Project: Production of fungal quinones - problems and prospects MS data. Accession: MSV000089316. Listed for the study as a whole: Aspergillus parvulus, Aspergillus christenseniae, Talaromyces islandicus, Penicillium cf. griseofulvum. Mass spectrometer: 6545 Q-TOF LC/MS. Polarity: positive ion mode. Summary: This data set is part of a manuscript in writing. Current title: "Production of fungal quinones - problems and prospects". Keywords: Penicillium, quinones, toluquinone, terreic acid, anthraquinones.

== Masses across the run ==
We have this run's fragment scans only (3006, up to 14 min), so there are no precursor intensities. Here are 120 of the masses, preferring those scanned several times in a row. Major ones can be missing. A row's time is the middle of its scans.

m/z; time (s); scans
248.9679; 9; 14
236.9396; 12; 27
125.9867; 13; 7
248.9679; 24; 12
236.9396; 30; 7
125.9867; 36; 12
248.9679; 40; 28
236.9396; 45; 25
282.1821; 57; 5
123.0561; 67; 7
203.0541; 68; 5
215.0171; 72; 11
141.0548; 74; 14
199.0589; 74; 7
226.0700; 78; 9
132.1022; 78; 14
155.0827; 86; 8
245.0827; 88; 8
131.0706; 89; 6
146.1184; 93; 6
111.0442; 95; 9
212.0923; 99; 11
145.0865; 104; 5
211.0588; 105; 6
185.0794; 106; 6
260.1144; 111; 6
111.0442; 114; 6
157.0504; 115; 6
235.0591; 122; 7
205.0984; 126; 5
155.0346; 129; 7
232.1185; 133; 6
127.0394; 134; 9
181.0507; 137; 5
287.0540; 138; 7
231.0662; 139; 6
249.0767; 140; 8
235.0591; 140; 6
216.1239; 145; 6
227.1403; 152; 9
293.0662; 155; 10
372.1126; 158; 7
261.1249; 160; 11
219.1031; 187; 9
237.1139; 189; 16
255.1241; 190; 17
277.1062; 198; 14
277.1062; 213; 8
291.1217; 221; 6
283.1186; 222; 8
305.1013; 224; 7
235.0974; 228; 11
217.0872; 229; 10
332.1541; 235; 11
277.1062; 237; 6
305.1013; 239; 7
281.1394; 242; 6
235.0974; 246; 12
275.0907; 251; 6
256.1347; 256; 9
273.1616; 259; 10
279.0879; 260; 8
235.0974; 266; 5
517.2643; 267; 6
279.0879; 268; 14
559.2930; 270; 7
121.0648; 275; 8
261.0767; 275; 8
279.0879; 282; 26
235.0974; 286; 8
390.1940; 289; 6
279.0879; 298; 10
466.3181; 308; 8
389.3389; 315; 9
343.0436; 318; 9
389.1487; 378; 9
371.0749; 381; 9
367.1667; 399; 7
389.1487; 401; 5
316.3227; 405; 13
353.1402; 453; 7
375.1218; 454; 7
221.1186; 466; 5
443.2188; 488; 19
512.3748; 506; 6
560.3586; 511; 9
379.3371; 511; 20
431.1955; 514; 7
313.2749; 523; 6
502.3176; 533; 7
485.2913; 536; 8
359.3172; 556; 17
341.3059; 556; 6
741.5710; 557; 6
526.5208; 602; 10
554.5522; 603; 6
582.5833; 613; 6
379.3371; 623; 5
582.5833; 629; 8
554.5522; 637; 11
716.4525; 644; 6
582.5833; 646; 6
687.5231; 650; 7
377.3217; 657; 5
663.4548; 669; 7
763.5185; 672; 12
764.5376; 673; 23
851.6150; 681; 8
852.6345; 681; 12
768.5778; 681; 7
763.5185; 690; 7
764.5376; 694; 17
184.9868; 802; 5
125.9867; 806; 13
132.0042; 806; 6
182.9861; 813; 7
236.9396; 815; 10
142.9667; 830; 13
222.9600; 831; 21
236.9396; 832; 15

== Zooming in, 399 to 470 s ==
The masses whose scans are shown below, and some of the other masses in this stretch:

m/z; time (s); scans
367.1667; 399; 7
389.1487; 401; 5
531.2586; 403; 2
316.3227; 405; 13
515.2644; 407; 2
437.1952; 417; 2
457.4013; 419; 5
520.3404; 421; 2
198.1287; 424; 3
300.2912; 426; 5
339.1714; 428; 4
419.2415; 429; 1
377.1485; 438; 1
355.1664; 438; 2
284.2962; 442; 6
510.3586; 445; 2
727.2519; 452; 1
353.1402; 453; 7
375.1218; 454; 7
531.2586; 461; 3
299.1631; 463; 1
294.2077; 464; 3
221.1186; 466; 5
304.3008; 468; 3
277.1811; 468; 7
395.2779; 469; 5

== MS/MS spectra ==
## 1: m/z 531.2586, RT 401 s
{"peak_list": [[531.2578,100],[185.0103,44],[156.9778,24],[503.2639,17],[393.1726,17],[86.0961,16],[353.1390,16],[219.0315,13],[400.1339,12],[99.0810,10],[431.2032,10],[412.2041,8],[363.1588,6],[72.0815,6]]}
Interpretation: Fragments with one fitting formula: 99.0810 C6H11O+, 86.0961 C5H12N+, 72.0815 C4H10N+. Possible markers: 86.0961 (leucine or isoleucine immonium).

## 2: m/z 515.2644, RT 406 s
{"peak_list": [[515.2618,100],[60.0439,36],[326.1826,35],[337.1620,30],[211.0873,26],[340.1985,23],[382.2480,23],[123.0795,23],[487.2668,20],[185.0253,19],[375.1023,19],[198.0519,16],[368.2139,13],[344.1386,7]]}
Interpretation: Mass differences fit CO to 487.2668. Fragments with one fitting formula: 60.0439 C2H6NO+.

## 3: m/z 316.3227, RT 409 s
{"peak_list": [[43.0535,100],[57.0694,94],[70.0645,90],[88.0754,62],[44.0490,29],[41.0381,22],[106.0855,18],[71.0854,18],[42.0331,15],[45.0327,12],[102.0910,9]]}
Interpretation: C19H42NO2+; most likely C19H41NO2 as [M+H]+. No structure assigned. Estimated probability 0.94.
Candidates for C19H41NO2 [M+H]+, with the chance of each:
0.44 2-[2-hydroxyethyl(pentadecyl)amino]ethanol, CCCCCCCCCCCCCCCN(CCO)CCO
0.04 2-[2-hydroxyethyl(13-methyltetradecyl)amino]ethanol, CC(C)CCCCCCCCCCCCN(CCO)CCO
0.52 none of these
Peak formulas, by exact mass:
106.0855 C4H12NO2+
102.0910 C5H12NO+
88.0754 C4H10NO+
71.0854 C5H11+
70.0645 C4H8N+
57.0694 C4H9+
45.0327 C2H5O+
44.0490 C2H6N+
43.0535 C3H7+
42.0331 C2H4N+
41.0381 C3H5+

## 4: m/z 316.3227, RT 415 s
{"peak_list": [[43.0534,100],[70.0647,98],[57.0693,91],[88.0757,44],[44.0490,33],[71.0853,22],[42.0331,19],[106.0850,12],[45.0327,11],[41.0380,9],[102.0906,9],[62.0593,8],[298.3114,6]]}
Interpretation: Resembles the [M+H]+ spectrum of 2,2'-(Tetradecylimino)diethanol (CCCCCCCCCCCCCCN(CCO)CCO, m/z 302.3054); the precursor differs by +CH2. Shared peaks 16, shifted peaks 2. That gives C19H41NO2 ([M+H]+). Suggests one more CH2 (methylated form or homolog).
Peak formulas, by exact mass:
106.0850 C4H12NO2+
102.0906 C5H12NO+
88.0757 C4H10NO+
71.0853 C5H11+
70.0647 C4H8N+
62.0593 C2H8NO+
57.0693 C4H9+
45.0327 C2H5O+
44.0490 C2H6N+
43.0534 C3H7+
42.0331 C2H4N+
41.0380 C3H5+

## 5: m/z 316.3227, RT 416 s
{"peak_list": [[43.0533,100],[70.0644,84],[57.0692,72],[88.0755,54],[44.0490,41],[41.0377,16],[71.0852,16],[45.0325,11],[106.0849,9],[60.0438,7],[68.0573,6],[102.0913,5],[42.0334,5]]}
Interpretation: C19H42NO2+; most likely C19H41NO2 as [M+H]+. No structure assigned. Estimated probability 0.94.
Candidates for C19H41NO2 [M+H]+, with the chance of each:
0.44 2-[2-hydroxyethyl(pentadecyl)amino]ethanol, CCCCCCCCCCCCCCCN(CCO)CCO
0.04 2-[2-hydroxyethyl(13-methyltetradecyl)amino]ethanol, CC(C)CCCCCCCCCCCCN(CCO)CCO
0.52 none of these
Peak formulas, by exact mass:
106.0849 C4H12NO2+
102.0913 C5H12NO+
88.0755 C4H10NO+
71.0852 C5H11+
70.0644 C4H8N+
60.0438 C2H6NO+
57.0692 C4H9+
45.0325 C2H5O+
44.0490 C2H6N+
43.0533 C3H7+
42.0334 C2H4N+
41.0377 C3H5+

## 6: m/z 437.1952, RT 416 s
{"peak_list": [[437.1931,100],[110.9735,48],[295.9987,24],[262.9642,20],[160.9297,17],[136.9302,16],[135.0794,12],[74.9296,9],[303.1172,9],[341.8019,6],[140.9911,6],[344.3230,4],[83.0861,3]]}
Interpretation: Best ion formula, uncertain: C24H30NaO6+. A better scan would help confirm this. Much of the strong signal is not assigned to this ion.

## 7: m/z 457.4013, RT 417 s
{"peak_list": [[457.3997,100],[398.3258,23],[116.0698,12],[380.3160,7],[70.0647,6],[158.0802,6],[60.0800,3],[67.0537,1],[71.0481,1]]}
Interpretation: Ion formula C26H53N2O4+; adduct and structure open. A better scan would help confirm this. Estimated probability 0.93.
Peak formulas, by exact mass:
457.3997 C26H53N2O4+ precursor
398.3258 C23H44NO4+ (loss of C3H9N)
380.3160 C23H42NO3+
158.0802 C7H12NO3+
116.0698 C5H10NO2+
71.0481 C4H7O+
70.0647 C4H8N+
67.0537 C5H7+
60.0800 C3H10N+

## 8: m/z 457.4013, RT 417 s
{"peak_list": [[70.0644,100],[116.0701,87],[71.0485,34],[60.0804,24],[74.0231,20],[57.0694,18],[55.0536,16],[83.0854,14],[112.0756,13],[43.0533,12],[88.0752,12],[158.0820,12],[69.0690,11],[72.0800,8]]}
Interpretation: Best ion formula, uncertain: C26H53N2O4+. Estimated probability 0.56.
Peak formulas, by exact mass:
116.0701 C5H10NO2+
112.0756 C6H10NO+
88.0752 C4H10NO+
83.0854 C6H11+
74.0231 C2H4NO2+
72.0800 C4H10N+
71.0485 C4H7O+
70.0644 C4H8N+
69.0690 C5H9+
60.0804 C3H10N+
57.0694 C4H9+
55.0536 C4H7+
43.0533 C3H7+

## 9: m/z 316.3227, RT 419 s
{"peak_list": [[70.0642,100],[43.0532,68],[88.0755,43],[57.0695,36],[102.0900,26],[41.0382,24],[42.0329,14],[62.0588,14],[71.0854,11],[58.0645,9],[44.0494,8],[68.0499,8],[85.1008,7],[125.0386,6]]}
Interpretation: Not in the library, but it fragments like 2,2'-(Tetradecylimino)diethanol (CCCCCCCCCCCCCCN(CCO)CCO) offset by +14.0157 = +CH2. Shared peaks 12, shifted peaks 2. That gives C19H41NO2 ([M+H]+). Reads as one more CH2 (methylated form or homolog).
Peak formulas, by exact mass:
102.0900 C5H12NO+
88.0755 C4H10NO+
85.1008 C6H13+
71.0854 C5H11+
70.0642 C4H8N+
68.0499 C4H6N+
62.0588 C2H8NO+
58.0645 C3H8N+
57.0695 C4H9+
44.0494 C2H6N+
43.0532 C3H7+
42.0329 C2H4N+
41.0382 C3H5+

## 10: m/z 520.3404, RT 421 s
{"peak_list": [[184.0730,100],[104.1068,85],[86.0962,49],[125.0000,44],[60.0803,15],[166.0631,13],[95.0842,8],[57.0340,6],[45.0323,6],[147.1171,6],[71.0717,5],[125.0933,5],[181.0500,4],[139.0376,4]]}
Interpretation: lysophosphatidylcholine; LPC 18:2; C26H50NO7P; [M+H]+.
Peak formulas, by exact mass:
184.0730 C5H15NO4P+
181.0500 C9H9O4+
166.0631 C5H13NO3P+
147.1171 C11H15+
139.0376 C7H7O3+
125.0000 C2H6O4P+
104.1068 C5H14NO+
95.0842 C7H11+
86.0962 C5H12N+
60.0803 C3H10N+
57.0340 C3H5O+
45.0323 C2H5O+

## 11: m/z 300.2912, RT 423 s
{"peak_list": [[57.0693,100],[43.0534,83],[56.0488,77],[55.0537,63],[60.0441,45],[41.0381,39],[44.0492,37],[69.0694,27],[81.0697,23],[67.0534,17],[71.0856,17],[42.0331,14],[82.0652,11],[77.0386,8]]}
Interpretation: C18H38NO2+; most likely C18H37NO2 as [M+H]+. No structure assigned. Estimated probability 0.89.
Peak formulas, by exact mass:
82.0652 C5H8N+
81.0697 C6H9+
77.0386 C6H5+
71.0856 C5H11+
69.0694 C5H9+
67.0534 C5H7+
60.0441 C2H6NO+
57.0693 C4H9+
56.0488 C3H6N+
55.0537 C4H7+
44.0492 C2H6N+
43.0534 C3H7+
42.0331 C2H4N+
41.0381 C3H5+

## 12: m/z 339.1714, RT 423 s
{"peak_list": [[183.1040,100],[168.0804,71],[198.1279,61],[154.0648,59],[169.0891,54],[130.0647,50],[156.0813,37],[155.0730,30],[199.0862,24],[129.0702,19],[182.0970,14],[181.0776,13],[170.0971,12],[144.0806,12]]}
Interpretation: C20H23N2O3+; most likely C20H22N2O3 as [M+H]+. No structure assigned. Estimated probability 0.99.
Peak formulas, by exact mass:
199.0862 C12H11N2O+ (loss of C8H12O2)
198.1279 C14H16N+ (loss of C6H7NO3)
183.1040 C13H13N+•
169.0891 C12H11N+•
168.0804 C12H10N+ (loss of C8H13NO3)
155.0730 C11H9N+•
154.0648 C11H8N+ (loss of C9H15NO3)
144.0806 C10H10N+ (loss of C10H13NO3)
130.0647 C9H8N+
129.0702 C10H9+

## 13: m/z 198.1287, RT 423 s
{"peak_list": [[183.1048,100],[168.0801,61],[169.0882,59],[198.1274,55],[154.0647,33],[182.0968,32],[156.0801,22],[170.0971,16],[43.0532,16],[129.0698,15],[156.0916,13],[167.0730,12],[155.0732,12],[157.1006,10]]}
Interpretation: Ion formula C14H16N+; adduct and structure open. Estimated probability 0.99.
Peak formulas, by exact mass:
198.1274 C14H16N+ precursor
183.1048 C13H13N+•
182.0968 C13H12N+ (loss of CH4)
169.0882 C12H11N+•
168.0801 C12H10N+ (loss of C2H6)
157.1006 C12H13+ (loss of C2H3N)
156.0801 C11H10N+ (loss of C3H6)
155.0732 C11H9N+•
154.0647 C11H8N+ (loss of C3H8)
129.0698 C10H9+ (loss of C4H7N)
43.0532 C3H7+ (loss of C11H9N)

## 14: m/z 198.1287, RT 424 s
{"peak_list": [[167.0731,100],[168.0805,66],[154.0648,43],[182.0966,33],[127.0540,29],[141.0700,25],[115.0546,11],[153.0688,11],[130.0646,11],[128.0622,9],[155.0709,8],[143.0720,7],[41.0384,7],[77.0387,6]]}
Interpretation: Ion formula C14H16N+; adduct and structure open. Estimated probability 0.94.
Peak formulas, by exact mass:
182.0966 C13H12N+ (loss of CH4)
168.0805 C12H10N+ (loss of C2H6)
154.0648 C11H8N+ (loss of C3H8)
153.0688 C12H9+ (loss of C2H7N)
141.0700 C11H9+ (loss of C3H7N)
130.0646 C9H8N+ (loss of C5H8)
127.0540 C10H7+ (loss of C4H9N)
115.0546 C9H7+ (loss of C5H9N)
77.0387 C6H5+ (loss of C8H11N)
41.0384 C3H5+ (loss of C11H11N)

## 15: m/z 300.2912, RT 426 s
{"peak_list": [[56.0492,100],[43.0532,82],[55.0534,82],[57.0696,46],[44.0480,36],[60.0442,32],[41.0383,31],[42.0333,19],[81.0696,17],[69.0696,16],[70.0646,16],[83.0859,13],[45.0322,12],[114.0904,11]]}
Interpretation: C18H38NO2+; most likely C18H37NO2 as [M+H]+. No structure assigned. Estimated probability 0.88.
Peak formulas, by exact mass:
114.0904 C6H12NO+ (loss of C12H26O)
83.0859 C6H11+
81.0696 C6H9+
70.0646 C4H8N+
69.0696 C5H9+
60.0442 C2H6NO+
57.0696 C4H9+
56.0492 C3H6N+
55.0534 C4H7+
43.0532 C3H7+
42.0333 C2H4N+
41.0383 C3H5+

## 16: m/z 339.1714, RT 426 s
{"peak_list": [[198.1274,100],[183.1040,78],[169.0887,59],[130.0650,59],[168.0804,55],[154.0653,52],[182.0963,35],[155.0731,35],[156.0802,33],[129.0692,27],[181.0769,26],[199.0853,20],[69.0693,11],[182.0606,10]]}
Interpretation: C20H23N2O3+; most likely C20H22N2O3 as [M+H]+. No structure assigned. Estimated probability 0.99.
Peak formulas, by exact mass:
199.0853 C12H11N2O+ (loss of C8H12O2)
198.1274 C14H16N+ (loss of C6H7NO3)
183.1040 C13H13N+•
182.0963 C13H12N+ (loss of C7H11NO3)
169.0887 C12H11N+•
168.0804 C12H10N+ (loss of C8H13NO3)
156.0802 C11H10N+ (loss of C9H13NO3)
155.0731 C11H9N+•
154.0653 C11H8N+ (loss of C9H15NO3)
130.0650 C9H8N+
129.0692 C10H9+
69.0693 C5H9+

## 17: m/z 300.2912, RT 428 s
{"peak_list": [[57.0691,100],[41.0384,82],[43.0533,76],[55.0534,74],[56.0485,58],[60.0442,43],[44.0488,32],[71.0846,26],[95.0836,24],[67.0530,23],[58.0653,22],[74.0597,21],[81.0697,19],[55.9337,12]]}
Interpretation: C18H38NO2+; most likely C18H37NO2 as [M+H]+. No structure assigned. Estimated probability 0.88.
Peak formulas, by exact mass:
81.0697 C6H9+
74.0597 C3H8NO+
71.0846 C5H11+
67.0530 C5H7+
60.0442 C2H6NO+
58.0653 C3H8N+
57.0691 C4H9+
56.0485 C3H6N+
55.0534 C4H7+
44.0488 C2H6N+
43.0533 C3H7+
41.0384 C3H5+

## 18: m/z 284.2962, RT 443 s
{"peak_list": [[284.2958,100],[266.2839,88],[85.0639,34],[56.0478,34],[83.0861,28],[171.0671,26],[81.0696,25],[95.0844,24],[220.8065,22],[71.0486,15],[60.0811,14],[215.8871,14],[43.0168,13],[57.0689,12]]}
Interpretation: C18H38NO+; most likely C18H37NO as [M+H]+. No structure assigned. Estimated probability 0.91.
Peak formulas, by exact mass:
284.2958 C18H38NO+ precursor
266.2839 C18H36N+ (loss of H2O)
95.0844 C7H11+
85.0639 C5H9O+ (loss of C13H29N)
83.0861 C6H11+
81.0696 C6H9+
71.0486 C4H7O+
60.0811 C3H10N+
57.0689 C4H9+
43.0168 C2H3O+

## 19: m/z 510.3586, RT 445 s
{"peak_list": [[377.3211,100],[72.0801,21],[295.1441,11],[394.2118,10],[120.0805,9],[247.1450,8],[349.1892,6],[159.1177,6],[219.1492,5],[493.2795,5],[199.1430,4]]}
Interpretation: Fragments with one fitting formula: 120.0805 C8H10N+, 72.0801 C4H10N+.

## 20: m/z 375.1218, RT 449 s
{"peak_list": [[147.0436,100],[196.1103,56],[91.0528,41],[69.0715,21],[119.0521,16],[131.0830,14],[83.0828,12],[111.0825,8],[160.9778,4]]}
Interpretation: C21H20NaO5+; most likely C21H20O5 as [M+Na]+. No structure assigned. Another ion of the same compound would help confirm this. Estimated probability 0.91.
Peak formulas, by exact mass:
147.0436 C9H7O2+
91.0528 C7H7+

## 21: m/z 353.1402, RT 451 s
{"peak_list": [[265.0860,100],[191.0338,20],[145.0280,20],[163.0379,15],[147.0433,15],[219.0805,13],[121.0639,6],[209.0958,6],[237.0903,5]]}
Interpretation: Comes out with scan 20, and together they fit one molecule, C21H20O5, as [M+Na]+ there and [M+H]+ here. That would make the ion C21H21O5+.
Candidates for C21H20O5 [M+H]+, with the chance of each:
0.11 Flavipesin A, CCCOC(=O)C1(Cc2ccccc2)OC(=O)C(O)=C1c1ccccc1
0.07 CC(C)OC(=O)C(Cc1ccccc1)c1c(O)c2ccccc2oc1=O
0.04 CC(C)OC(=O)C1(Cc2ccccc2)OC(=O)C(O)=C1c1ccccc1 (in silico)
0.04 CC(C)OC(=O)C1(Cc2ccccc2)OC(=O)C(=Cc2ccccc2)O1 (in silico)
0.74 none of these
Peak formulas, by exact mass:
265.0860 C17H13O3+ (loss of C4H8O2)
237.0903 C16H13O2+ (loss of C5H8O3)
219.0805 C16H11O+ (loss of C5H10O4)
209.0958 C15H13O+ (loss of C6H8O4)
191.0338 C10H7O4+ (loss of C11H14O)
163.0379 C9H7O3+ (loss of C12H14O2)
147.0433 C9H7O2+
145.0280 C9H5O2+
121.0639 C8H9O+

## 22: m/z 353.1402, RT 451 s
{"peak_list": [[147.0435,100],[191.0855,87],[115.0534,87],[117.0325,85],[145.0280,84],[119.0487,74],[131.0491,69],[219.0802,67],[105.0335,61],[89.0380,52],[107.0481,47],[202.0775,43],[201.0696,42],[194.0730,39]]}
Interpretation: Comes out with scan 20, and the two masses fit one molecule, C21H20O5, as [M+Na]+ there and [M+H]+ here. That would make the ion C21H21O5+.
Peak formulas, by exact mass:
219.0802 C16H11O+ (loss of C5H10O4)
202.0775 C16H10+•
201.0696 C16H9+ (loss of C5H12O5)
194.0730 C14H10O+•
191.0855 C15H11+ (loss of C6H10O5)
147.0435 C9H7O2+
145.0280 C9H5O2+
131.0491 C9H7O+
119.0487 C8H7O+
117.0325 C8H5O+
115.0534 C9H7+
107.0481 C7H7O+
105.0335 C7H5O+
89.0380 C7H5+

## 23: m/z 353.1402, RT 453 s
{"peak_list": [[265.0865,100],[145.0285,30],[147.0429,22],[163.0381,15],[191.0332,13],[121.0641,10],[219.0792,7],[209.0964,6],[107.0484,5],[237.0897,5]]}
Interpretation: Appears at about the same time as scan 20, and together they fit one molecule, C21H20O5, as [M+Na]+ there and [M+H]+ here. The ion is then C21H21O5+.
Candidates for C21H20O5 [M+H]+, with the chance of each:
0.11 Flavipesin A, CCCOC(=O)C1(Cc2ccccc2)OC(=O)C(O)=C1c1ccccc1
0.07 CC(C)OC(=O)C(Cc1ccccc1)c1c(O)c2ccccc2oc1=O
0.04 CC(C)OC(=O)C1(Cc2ccccc2)OC(=O)C(O)=C1c1ccccc1 (in silico)
0.04 CC(C)OC(=O)C1(Cc2ccccc2)OC(=O)C(=Cc2ccccc2)O1 (in silico)
0.74 none of these
Peak formulas, by exact mass:
265.0865 C17H13O3+ (loss of C4H8O2)
237.0897 C16H13O2+ (loss of C5H8O3)
219.0792 C16H11O+ (loss of C5H10O4)
209.0964 C15H13O+ (loss of C6H8O4)
191.0332 C10H7O4+ (loss of C11H14O)
163.0381 C9H7O3+ (loss of C12H14O2)
147.0429 C9H7O2+
145.0285 C9H5O2+
121.0641 C8H9O+
107.0484 C7H7O+

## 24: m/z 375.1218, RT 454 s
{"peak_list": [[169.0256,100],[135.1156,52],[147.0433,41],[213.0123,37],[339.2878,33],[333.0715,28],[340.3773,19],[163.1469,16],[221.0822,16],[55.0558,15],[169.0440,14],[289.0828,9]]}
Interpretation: Mass differences fit C3H6 to 333.0715. Fragments with one fitting formula: 163.1469 C12H19+, 135.1156 C10H15+.

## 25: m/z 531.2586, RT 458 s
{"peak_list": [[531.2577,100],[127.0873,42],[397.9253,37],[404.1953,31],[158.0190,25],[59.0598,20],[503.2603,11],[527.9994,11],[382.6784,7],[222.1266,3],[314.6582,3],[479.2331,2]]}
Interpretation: Mass differences fit CO to 503.2603. Fragments with one fitting formula: 59.0598 C2H7N2+.

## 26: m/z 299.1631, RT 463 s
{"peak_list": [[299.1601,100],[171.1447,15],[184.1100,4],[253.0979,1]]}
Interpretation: Best ion formula, uncertain: C17H24NaO3+. A better scan would help confirm this.

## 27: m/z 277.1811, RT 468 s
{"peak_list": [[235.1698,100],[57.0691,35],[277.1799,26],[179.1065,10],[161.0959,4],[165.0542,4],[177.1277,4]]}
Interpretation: [M+H]+ of C17H24O3; a weak lead is (2,6-ditert-butyl-4-formylphenyl) acetate, CC(=O)Oc1c(C(C)(C)C)cc(C=O)cc1C(C)(C)C or something close to it. Estimated probability 0.50.
Candidates for C17H24O3 [M+H]+, with the chance of each:
0.38 (2,6-ditert-butyl-4-formylphenyl) acetate, CC(=O)Oc1c(C(C)(C)C)cc(C=O)cc1C(C)(C)C
0.05 (2,4-ditert-butyl-6-formylphenyl) acetate, CC(=O)Oc1c(C=O)cc(C(C)(C)C)cc1C(C)(C)C
0.03 (3,6-ditert-butyl-2-formylphenyl) acetate, CC(=O)Oc1c(C(C)(C)C)ccc(C(C)(C)C)c1C=O
0.03 CC(=O)OC=C1C=C(C(C)(C)C)C(=O)C(C(C)(C)C)=C1
0.51 none of these
Peak formulas, by exact mass:
277.1799 C17H25O3+ precursor
235.1698 C15H23O2+ (loss of C2H2O)
179.1065 C11H15O2+ (loss of C6H10O)
177.1277 C12H17O+ (loss of C5H8O2)
165.0542 C9H9O3+ (loss of C8H16)
161.0959 C11H13O+ (loss of C6H12O2)
57.0691 C4H9+

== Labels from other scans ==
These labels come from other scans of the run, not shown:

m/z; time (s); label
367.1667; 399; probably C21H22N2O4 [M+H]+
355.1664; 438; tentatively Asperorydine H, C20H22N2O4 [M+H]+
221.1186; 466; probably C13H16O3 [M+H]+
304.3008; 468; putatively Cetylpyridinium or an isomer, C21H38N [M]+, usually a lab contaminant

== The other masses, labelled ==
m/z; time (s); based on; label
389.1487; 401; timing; probably [M+Na]+ of the molecule that gives 367.1667 (C21H22N2O4)
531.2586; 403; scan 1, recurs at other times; unlabelled (perhaps background, or a peak's tail)
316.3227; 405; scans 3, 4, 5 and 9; probably C19H41NO2 [M+H]+
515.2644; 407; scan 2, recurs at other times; unlabelled (perhaps background, or a peak's tail)
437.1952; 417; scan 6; tentatively C24H30NaO6+ (the spectrum may be mixed)
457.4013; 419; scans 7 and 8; probably C26H53N2O4+
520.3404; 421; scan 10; LPC 18:2, C26H50NO7P [M+H]+
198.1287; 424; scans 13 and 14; C14H16N+
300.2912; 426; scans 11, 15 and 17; probably C18H37NO2 [M+H]+
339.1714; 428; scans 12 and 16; probably C20H22N2O3 [M+H]+
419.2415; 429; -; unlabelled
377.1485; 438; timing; probably [M+Na]+ of the molecule that gives 355.1664 (tentatively Asperorydine H)
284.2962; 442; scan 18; probably C18H37NO [M+H]+
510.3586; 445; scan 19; unlabelled
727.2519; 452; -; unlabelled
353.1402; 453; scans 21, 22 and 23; probably C21H20O5 [M+H]+
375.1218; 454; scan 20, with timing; probably [M+Na]+ of the molecule that gives 353.1402 (C21H20O5)
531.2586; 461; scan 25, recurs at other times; unlabelled (perhaps background, or a peak's tail)
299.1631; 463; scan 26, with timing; probably [M+Na]+ of the molecule that gives 277.1811 (tentatively (2,6-ditert-butyl-4-formylphenyl) acetate or an isomer), usually a lab contaminant
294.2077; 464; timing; probably [M+NH4]+ of the molecule that gives 277.1811 (tentatively (2,6-ditert-butyl-4-formylphenyl) acetate or an isomer), usually a lab contaminant
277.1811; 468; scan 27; tentatively (2,6-ditert-butyl-4-formylphenyl) acetate or an isomer, C17H24O3 [M+H]+, usually a lab contaminant
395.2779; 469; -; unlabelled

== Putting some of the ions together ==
- At 399 s, 2 masses probably come from one molecule, C21H22N2O4: 367.1667 [M+H]+ and 389.1487 [M+Na]+.
- At 438 s, 2 masses probably come from one molecule, tentatively Asperorydine H (C20H22N2O4): 355.1664 [M+H]+ and 377.1485 [M+Na]+.
- At 453 s, 2 masses probably come from one molecule, C21H20O5: 353.1402 [M+H]+ and 375.1218 [M+Na]+.
- At 468 s, 3 masses probably come from one molecule, tentatively (2,6-ditert-butyl-4-formylphenyl) acetate or an isomer (C17H24O3), usually a lab contaminant: 277.1811 [M+H]+, 299.1631 [M+Na]+ and 294.2077 [M+NH4]+.